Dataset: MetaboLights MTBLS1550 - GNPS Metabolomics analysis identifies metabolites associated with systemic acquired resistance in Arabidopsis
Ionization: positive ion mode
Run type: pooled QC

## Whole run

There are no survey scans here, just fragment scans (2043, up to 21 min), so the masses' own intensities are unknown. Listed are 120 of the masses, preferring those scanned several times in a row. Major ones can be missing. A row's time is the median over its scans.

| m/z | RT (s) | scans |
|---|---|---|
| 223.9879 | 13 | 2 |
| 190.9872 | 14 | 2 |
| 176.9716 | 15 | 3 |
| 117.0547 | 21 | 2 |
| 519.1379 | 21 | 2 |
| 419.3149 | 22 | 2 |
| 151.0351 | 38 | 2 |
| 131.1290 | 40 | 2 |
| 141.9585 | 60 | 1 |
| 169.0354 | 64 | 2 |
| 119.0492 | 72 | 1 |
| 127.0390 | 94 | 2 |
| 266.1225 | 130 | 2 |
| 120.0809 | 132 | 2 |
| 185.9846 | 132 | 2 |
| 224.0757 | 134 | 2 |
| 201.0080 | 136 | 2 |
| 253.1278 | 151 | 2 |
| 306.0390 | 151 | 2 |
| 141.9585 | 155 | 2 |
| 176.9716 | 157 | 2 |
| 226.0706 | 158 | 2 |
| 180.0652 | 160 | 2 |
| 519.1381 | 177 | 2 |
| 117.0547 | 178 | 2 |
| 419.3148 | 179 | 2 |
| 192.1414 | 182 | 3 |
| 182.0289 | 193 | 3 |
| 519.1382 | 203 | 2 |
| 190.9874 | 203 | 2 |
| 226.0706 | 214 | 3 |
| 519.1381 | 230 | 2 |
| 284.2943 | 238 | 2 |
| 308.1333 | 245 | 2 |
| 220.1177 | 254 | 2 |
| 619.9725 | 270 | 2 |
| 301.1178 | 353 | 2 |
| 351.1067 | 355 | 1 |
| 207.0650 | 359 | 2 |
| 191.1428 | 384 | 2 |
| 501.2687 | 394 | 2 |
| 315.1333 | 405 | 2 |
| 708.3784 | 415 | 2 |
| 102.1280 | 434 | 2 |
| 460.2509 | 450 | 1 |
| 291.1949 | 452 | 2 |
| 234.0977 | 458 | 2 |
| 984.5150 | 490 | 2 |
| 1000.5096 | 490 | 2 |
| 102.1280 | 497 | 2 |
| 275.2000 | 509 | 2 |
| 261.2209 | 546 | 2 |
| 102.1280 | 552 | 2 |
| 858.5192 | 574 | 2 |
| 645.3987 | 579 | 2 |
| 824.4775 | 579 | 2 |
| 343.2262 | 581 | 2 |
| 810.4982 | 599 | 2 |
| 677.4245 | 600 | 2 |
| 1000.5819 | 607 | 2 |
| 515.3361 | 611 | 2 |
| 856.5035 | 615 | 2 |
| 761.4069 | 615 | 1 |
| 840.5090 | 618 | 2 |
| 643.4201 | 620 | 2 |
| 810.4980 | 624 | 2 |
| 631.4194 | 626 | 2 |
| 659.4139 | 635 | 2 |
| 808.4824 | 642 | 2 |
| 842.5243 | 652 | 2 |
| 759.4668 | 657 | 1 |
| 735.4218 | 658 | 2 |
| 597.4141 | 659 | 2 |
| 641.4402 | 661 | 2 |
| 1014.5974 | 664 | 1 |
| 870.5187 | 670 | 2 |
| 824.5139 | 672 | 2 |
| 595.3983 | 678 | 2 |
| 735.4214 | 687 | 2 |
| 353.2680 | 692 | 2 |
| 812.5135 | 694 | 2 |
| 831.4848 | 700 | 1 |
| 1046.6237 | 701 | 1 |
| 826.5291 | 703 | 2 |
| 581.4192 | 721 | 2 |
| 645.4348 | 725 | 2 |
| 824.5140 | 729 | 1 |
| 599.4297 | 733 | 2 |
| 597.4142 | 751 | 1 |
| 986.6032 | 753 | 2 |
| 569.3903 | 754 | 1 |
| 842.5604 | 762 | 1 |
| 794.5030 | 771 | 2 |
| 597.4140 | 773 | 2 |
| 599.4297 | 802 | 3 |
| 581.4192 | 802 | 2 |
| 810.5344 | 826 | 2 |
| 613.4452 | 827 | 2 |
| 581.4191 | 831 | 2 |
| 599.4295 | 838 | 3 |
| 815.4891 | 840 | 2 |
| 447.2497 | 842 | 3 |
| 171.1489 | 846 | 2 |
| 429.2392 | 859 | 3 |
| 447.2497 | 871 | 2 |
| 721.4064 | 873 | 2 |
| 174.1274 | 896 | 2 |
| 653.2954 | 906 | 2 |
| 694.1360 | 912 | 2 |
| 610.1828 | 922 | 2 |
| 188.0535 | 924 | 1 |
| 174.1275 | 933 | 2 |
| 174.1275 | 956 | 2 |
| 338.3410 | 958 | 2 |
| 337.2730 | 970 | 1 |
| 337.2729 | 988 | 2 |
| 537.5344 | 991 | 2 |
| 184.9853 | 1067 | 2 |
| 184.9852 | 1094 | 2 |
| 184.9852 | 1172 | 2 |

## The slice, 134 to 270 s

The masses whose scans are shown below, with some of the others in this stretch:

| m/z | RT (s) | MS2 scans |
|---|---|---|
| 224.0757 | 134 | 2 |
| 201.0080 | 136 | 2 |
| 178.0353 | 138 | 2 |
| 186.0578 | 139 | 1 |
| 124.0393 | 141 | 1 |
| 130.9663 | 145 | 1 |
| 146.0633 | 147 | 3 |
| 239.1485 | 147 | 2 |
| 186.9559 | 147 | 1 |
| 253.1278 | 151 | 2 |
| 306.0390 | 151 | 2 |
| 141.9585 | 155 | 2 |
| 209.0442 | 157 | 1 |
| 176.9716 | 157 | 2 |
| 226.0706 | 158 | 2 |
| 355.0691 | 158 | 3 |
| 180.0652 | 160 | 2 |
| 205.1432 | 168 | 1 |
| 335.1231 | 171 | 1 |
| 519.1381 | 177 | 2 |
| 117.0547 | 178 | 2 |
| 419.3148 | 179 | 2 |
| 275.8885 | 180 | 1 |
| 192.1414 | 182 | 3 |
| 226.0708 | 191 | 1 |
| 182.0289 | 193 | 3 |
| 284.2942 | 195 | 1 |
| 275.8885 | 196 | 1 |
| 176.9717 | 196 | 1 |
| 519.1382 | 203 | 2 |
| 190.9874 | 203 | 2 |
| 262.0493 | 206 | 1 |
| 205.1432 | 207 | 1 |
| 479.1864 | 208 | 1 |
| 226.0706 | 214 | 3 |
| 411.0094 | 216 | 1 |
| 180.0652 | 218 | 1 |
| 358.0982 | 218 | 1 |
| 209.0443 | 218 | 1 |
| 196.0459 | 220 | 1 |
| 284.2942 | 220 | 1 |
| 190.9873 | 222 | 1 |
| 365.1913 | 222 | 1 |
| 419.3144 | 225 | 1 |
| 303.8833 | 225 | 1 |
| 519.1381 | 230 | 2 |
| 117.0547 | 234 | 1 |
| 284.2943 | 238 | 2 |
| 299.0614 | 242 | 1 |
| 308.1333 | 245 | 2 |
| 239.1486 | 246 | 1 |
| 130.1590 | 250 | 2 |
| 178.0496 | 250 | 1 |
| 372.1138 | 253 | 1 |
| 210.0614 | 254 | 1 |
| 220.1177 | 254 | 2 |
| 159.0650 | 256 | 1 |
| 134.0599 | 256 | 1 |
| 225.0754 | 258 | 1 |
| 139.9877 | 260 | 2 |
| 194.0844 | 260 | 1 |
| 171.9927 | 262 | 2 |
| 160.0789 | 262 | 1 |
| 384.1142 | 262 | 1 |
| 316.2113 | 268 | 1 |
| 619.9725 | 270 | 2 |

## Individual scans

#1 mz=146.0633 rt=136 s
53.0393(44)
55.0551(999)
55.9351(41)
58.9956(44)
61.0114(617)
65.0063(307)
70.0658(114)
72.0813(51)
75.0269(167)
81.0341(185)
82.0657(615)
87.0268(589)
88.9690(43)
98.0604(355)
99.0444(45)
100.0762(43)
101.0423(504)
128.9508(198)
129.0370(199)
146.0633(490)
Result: Tentatively 5-methylsulfinylpentyl nitrile, C[S+]([O-])CCCCC#N (C6H11NOS, [M+H]+). Estimated probability 0.66. Class: Sulfoxides.
Chance of each structure for C6H11NOS [M+H]+: 5-methylsulfinylpentyl nitrile, C[S+]([O-])CCCCC#N 66%; none of these 34%
Fragment ions: 146.0633 = precursor; 129.0370 = C6H9OS+ loss of NH3; 101.0423 = C5H9S+ loss of CH3NO; 100.0762 = C5H10NO+ loss of CH2S; 98.0604 = C5H8NO+ loss of CH4S; 87.0268 = C4H7S+ loss of C2H5NO; 82.0657 = C5H8N+ loss of CH4OS; 81.0341 = C5H5O+; 75.0269 = C3H7S+ loss of C3H5NO; 72.0813 = C4H10N+ loss of C2H2OS; 70.0658 = C4H8N+ loss of C2H4OS; 65.0063 = CH5OS+ loss of C5H7N; 61.0114 = C2H5S+ loss of C4H7NO; 58.9956 = C2H3S+ loss of C4H9NO; 55.0551 = C4H7+ loss of C2H5NOS; 53.0393 = C4H5+ loss of C2H7NOS

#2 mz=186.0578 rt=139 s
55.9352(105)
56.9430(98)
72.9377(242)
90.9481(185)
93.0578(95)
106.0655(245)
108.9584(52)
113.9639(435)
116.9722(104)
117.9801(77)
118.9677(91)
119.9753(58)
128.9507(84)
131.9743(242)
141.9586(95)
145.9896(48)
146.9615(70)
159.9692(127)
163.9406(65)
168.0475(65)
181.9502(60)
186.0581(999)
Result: Ion formula probably C8H12NO2S+. This spectrum alone may not be enough to confirm it.

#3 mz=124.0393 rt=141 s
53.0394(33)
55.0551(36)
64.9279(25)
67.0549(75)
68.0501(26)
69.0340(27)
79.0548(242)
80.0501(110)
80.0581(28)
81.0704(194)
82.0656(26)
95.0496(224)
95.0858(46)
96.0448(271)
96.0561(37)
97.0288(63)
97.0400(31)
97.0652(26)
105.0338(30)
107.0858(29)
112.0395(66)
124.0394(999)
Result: Ion formula probably C6H6NO2+. This spectrum alone may not be enough to confirm it.

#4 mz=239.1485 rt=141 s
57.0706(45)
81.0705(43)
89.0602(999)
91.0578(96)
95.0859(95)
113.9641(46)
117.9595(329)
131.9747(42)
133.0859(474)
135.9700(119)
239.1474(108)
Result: [M+H]+ of C10H22O6; a weak lead is pentaethylene glycol, OCCOCCOCCOCCOCCO or something close to it. Estimated probability 0.58.
Chance of each structure for C10H22O6 [M+H]+: pentaethylene glycol, OCCOCCOCCOCCOCCO 45%; none of these 55%
Fragment ions: 239.1474 = precursor; 133.0859 = C6H13O3+; 95.0859 = C7H11+; 89.0602 = C4H9O2+; 81.0705 = C6H9+; 57.0706 = C4H9+

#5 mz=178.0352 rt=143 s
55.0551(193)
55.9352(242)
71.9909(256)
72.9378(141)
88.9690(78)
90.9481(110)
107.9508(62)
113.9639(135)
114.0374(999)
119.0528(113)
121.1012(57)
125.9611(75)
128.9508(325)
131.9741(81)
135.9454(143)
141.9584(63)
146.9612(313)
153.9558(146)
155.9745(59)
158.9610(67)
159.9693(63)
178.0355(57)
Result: Likely sulforaphane, C[S+]([O-])CCCCN=C=S (C6H11NOS2, [M+H]+). Estimated probability 0.75.
Chance of each structure for C6H11NOS2 [M+H]+: sulforaphane, C[S+]([O-])CCCCN=C=S 75%; none of these 25%
Fragment ions: 178.0355 = precursor; 119.0528 = C5H11OS+ loss of CHNS; 114.0374 = C5H8NS+ loss of CH4OS; 71.9909 = C2H2NS+; 55.0551 = C4H7+

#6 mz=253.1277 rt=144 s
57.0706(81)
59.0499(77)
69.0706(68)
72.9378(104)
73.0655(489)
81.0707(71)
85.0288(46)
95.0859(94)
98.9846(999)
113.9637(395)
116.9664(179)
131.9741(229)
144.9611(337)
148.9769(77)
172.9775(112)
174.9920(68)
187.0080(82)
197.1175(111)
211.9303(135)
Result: Precursor loses C6H12O6 to 73.0655. Fragments with one fitting formula: 95.0859 C7H11+, 73.0655 C4H9O+, 69.0706 C5H9+. No formula scored well. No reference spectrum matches.

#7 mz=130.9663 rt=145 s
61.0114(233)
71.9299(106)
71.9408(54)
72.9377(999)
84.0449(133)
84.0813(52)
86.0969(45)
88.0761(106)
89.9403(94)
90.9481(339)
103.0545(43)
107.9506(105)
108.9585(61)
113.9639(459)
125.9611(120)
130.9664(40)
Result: Reads as inorganic or metal-containing ion. Estimated probability 0.80.

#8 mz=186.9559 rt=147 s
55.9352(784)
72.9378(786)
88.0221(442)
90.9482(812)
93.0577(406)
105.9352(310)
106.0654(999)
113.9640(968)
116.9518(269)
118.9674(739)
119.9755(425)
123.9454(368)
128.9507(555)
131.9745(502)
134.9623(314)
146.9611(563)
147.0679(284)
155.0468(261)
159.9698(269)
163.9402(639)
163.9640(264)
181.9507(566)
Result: Reads as inorganic or metal-containing ion. Estimated probability 0.80.

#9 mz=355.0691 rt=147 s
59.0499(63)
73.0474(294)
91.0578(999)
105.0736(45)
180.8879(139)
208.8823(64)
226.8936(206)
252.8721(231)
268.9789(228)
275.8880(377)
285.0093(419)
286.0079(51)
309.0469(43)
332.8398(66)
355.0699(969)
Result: Reads as siloxane background ion. This scan alone may not settle the call. Estimated probability 0.93.

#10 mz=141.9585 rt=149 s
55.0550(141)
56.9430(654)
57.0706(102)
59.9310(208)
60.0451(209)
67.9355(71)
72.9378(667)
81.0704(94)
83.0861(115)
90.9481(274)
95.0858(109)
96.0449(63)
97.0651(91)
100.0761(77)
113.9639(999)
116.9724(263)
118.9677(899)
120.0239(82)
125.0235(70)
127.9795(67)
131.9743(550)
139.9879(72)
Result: Reads as inorganic or metal-containing ion. Estimated probability 0.80.

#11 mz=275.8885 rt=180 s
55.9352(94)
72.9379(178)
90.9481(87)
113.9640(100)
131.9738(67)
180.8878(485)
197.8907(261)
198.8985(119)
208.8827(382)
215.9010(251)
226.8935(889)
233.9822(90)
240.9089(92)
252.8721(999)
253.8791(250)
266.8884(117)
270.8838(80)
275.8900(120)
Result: Reads as inorganic or metal-containing ion. Estimated probability 0.80.

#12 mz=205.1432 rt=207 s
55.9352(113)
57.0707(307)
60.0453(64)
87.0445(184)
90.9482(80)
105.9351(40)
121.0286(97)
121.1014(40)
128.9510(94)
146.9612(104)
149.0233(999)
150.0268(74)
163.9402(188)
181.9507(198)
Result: Ion formula probably C10H21O4+. Much of the strong signal is not assigned to this ion.

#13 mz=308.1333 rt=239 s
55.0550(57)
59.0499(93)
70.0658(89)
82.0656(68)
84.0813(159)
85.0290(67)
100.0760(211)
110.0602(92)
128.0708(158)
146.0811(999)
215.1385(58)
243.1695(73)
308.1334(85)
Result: C12H22NO8+; most likely C12H21NO8 as [M+H]+. No structure assigned. Estimated probability 0.89.
Fragment ions: 308.1334 = precursor; 146.0811 = C6H12NO3+; 128.0708 = C6H10NO2+; 110.0602 = C6H8NO+; 100.0760 = C5H10NO+; 85.0290 = C4H5O2+; 84.0813 = C5H10N+; 82.0656 = C5H8N+; 70.0658 = C4H8N+; 59.0499 = C3H7O+; 55.0550 = C4H7+

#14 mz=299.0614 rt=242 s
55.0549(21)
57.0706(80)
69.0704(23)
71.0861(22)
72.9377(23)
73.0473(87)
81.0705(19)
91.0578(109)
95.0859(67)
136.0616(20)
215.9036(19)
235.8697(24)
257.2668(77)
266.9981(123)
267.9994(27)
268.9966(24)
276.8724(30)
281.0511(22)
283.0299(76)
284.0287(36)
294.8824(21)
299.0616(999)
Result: Reads as iron adduct ion (FeC9H23O5S+). Estimated probability 0.63.

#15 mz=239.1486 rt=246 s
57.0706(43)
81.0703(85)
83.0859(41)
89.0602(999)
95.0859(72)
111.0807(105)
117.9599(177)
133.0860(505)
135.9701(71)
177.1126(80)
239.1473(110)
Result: Likely pentaethylene glycol, OCCOCCOCCOCCOCCO or a close isomer (C10H22O6, [M+H]+). Estimated probability 0.78. Class: Organooxygen compounds.
Chance of each structure for C10H22O6 [M+H]+: pentaethylene glycol, OCCOCCOCCOCCOCCO 49%; none of these 51%
Fragment ions: 239.1473 = precursor; 177.1126 = C8H17O4+ loss of C2H6O2; 133.0860 = C6H13O3+; 111.0807 = C7H11O+; 95.0859 = C7H11+; 89.0602 = C4H9O2+; 83.0859 = C6H11+; 81.0703 = C6H9+; 57.0706 = C4H9+

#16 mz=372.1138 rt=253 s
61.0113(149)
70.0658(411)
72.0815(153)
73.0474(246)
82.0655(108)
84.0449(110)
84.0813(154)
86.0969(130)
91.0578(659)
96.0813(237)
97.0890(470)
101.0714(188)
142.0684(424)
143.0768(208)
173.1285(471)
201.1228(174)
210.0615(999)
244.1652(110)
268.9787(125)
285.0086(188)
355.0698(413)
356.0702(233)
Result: Precursor loses C6H10O5 to 210.0615. Fragments with one fitting formula: 101.0714 C4H9N2O+, 96.0813 C6H10N+, 86.0969 C5H12N+, 84.0813 C5H10N+, 84.0449 C4H6NO+, 82.0655 C5H8N+, 72.0815 C4H10N+, 70.0658 C4H8N+. Possible markers: 84.0813 (lysine or pipecolate immonium), 70.0658 (proline immonium). No formula scored well. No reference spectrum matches.

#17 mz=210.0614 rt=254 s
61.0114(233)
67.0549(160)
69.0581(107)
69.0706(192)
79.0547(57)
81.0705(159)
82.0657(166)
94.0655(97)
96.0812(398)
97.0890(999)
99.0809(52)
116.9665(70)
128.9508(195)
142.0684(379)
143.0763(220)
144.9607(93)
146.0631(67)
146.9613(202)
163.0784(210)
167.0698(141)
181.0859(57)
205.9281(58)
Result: Tentative formulas, best first: C7H16NO2S2+ 0.49. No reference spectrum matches.

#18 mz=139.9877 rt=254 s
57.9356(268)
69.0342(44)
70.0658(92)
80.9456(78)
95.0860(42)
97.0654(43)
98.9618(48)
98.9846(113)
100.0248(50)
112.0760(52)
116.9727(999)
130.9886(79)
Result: No formula scored well. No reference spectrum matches.

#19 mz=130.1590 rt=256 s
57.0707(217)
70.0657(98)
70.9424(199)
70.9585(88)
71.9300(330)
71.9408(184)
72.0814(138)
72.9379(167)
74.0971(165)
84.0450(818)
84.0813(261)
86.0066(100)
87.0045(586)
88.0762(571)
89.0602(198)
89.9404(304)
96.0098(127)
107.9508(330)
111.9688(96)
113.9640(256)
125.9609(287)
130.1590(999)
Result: Ion formula probably C8H20N+. Much of the strong signal is not assigned to this ion.

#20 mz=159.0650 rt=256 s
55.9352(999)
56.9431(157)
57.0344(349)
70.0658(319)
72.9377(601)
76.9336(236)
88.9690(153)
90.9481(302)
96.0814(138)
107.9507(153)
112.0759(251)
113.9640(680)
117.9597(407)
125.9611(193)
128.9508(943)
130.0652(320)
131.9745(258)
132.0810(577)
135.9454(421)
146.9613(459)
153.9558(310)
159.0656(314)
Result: Fragments with one fitting formula: 96.0814 C6H10N+. No formula scored well. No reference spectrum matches.

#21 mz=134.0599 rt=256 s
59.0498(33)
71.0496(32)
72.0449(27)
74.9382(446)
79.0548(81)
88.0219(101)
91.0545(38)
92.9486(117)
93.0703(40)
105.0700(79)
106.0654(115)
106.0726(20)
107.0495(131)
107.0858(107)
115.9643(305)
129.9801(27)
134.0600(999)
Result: C8H8NO+; most likely C8H7NO as [M+H]+. No structure assigned.

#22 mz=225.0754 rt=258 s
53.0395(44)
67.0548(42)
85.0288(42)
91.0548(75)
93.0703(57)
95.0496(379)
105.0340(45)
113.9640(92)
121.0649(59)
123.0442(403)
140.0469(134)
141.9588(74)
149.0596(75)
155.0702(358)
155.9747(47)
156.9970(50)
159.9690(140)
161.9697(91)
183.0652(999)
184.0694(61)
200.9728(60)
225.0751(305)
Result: [M+H]+ of C11H12O5; a weak lead is COc1cc(C=O)cc(OC)c1OC(C)=O or something close to it. Estimated probability 0.50.
Chance of each structure for C11H12O5 [M+H]+: COc1cc(C=O)cc(OC)c1OC(C)=O 40%; none of these 60%
Fragment ions: 225.0751 = precursor; 183.0652 = C9H11O4+ loss of C2H2O; 155.0702 = C8H11O3+ loss of C3H2O2; 149.0596 = C9H9O2+ loss of C2H4O3; 140.0469 = C7H8O3+•; 123.0442 = C7H7O2+; 121.0649 = C8H9O+; 105.0340 = C7H5O+; 95.0496 = C6H7O+; 93.0703 = C7H9+; 91.0548 = C7H7+; 85.0288 = C4H5O2+; 67.0548 = C5H7+; 53.0395 = C4H5+

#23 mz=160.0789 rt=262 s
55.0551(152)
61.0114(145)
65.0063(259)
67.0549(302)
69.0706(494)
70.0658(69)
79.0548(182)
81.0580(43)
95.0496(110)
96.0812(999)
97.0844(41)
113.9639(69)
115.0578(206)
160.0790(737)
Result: Tentatively 6-methylsulfinylhexanenitrile, C[S+]([O-])CCCCCC#N (C7H13NOS, [M+H]+). Estimated probability 0.66.
Chance of each structure for C7H13NOS [M+H]+: 6-methylsulfinylhexanenitrile, C[S+]([O-])CCCCCC#N 66%; none of these 34%
Fragment ions: 160.0790 = precursor; 115.0578 = C6H11S+ loss of CH3NO; 96.0812 = C6H10N+ loss of CH4OS; 95.0496 = C6H7O+; 79.0548 = C6H7+; 70.0658 = C4H8N+ loss of C3H6OS; 69.0706 = C5H9+ loss of C2H5NOS; 67.0549 = C5H7+ loss of C2H7NOS; 65.0063 = CH5OS+ loss of C6H9N; 61.0114 = C2H5S+ loss of C5H9NO; 55.0551 = C4H7+

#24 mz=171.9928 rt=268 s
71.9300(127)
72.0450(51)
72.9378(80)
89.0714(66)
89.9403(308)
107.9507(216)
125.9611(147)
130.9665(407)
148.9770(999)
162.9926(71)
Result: Reads as inorganic or metal-containing ion. Estimated probability 0.80.

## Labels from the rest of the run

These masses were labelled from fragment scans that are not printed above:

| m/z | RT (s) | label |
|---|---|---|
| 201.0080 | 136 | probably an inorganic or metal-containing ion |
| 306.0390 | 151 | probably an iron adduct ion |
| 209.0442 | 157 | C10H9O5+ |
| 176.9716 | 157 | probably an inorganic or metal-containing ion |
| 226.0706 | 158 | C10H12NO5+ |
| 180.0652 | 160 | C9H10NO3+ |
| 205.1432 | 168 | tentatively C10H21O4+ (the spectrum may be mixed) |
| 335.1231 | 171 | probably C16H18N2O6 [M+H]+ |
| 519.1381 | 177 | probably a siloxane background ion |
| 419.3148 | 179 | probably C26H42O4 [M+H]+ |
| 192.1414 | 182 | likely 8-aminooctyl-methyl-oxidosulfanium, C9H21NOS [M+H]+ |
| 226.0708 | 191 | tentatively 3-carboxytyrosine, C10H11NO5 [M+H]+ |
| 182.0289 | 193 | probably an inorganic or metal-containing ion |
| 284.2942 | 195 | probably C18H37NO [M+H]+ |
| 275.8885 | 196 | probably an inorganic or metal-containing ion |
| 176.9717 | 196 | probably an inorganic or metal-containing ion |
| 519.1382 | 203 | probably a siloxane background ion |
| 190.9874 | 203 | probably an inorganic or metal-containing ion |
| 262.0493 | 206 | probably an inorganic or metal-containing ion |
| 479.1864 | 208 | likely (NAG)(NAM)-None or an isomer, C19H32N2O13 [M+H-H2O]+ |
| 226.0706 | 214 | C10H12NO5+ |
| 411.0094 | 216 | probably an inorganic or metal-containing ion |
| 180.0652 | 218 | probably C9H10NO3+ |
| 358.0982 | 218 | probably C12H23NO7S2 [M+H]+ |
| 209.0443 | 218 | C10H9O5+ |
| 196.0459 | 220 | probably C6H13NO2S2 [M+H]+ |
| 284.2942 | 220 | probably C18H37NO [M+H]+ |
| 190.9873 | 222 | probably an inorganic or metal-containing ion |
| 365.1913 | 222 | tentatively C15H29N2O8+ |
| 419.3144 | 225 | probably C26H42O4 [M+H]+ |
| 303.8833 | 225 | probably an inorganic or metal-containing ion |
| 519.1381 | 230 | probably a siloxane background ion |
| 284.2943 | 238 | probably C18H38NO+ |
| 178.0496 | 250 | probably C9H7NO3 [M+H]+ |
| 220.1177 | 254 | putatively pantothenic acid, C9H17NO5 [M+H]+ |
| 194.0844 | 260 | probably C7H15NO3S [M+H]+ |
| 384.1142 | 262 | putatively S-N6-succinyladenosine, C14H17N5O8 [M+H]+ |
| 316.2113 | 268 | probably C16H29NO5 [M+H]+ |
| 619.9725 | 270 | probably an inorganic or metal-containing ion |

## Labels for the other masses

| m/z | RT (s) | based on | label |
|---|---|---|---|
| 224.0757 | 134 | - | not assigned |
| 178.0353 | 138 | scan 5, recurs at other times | likely sulforaphane, C6H11NOS2 [M+H]+ (perhaps background, or a peak's tail) |
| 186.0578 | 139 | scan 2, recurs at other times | tentatively C8H12NO2S+ (perhaps background, or a peak's tail) |
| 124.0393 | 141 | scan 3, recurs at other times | tentatively C6H6NO2+ (perhaps background, or a peak's tail) |
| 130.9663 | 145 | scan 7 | probably an inorganic or metal-containing ion |
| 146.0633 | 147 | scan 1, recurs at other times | tentatively 5-methylsulfinylpentyl nitrile, C6H11NOS [M+H]+ (perhaps background, or a peak's tail) |
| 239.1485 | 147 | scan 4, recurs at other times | tentatively pentaethylene glycol or an isomer, C10H22O6 [M+H]+, usually a lab contaminant (perhaps background, or a peak's tail) |
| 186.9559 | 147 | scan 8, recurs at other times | probably an inorganic or metal-containing ion (perhaps background, or a peak's tail) |
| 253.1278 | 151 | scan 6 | not assigned |
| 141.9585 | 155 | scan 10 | probably an inorganic or metal-containing ion |
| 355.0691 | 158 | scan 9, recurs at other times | probably a siloxane background ion (perhaps background, or a peak's tail) |
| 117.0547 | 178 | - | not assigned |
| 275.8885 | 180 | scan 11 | probably an inorganic or metal-containing ion |
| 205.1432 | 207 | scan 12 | tentatively C10H21O4+ (the spectrum may be mixed) |
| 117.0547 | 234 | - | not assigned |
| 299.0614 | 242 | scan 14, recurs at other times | probably an iron adduct ion (perhaps background, or a peak's tail) |
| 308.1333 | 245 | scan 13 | probably C12H21NO8 [M+H]+ |
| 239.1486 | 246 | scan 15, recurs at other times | likely pentaethylene glycol or an isomer, C10H22O6 [M+H]+, usually a lab contaminant (perhaps background, or a peak's tail) |
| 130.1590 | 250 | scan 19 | tentatively C8H20N+ (the spectrum may be mixed) |
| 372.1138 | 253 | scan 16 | not assigned |
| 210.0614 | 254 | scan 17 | not assigned |
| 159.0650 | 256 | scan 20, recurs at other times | not assigned (perhaps background, or a peak's tail) |
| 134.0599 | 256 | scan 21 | probably C8H7NO [M+H]+ |
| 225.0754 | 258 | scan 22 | tentatively COc1cc(C=O)cc(OC)c1OC(C)=O or an isomer, C11H12O5 [M+H]+ |
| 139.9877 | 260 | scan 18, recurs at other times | not assigned (perhaps background, or a peak's tail) |
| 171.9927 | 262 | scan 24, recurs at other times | probably an inorganic or metal-containing ion (perhaps background, or a peak's tail) |
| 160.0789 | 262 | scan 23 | tentatively 6-methylsulfinylhexanenitrile, C7H13NOS [M+H]+ |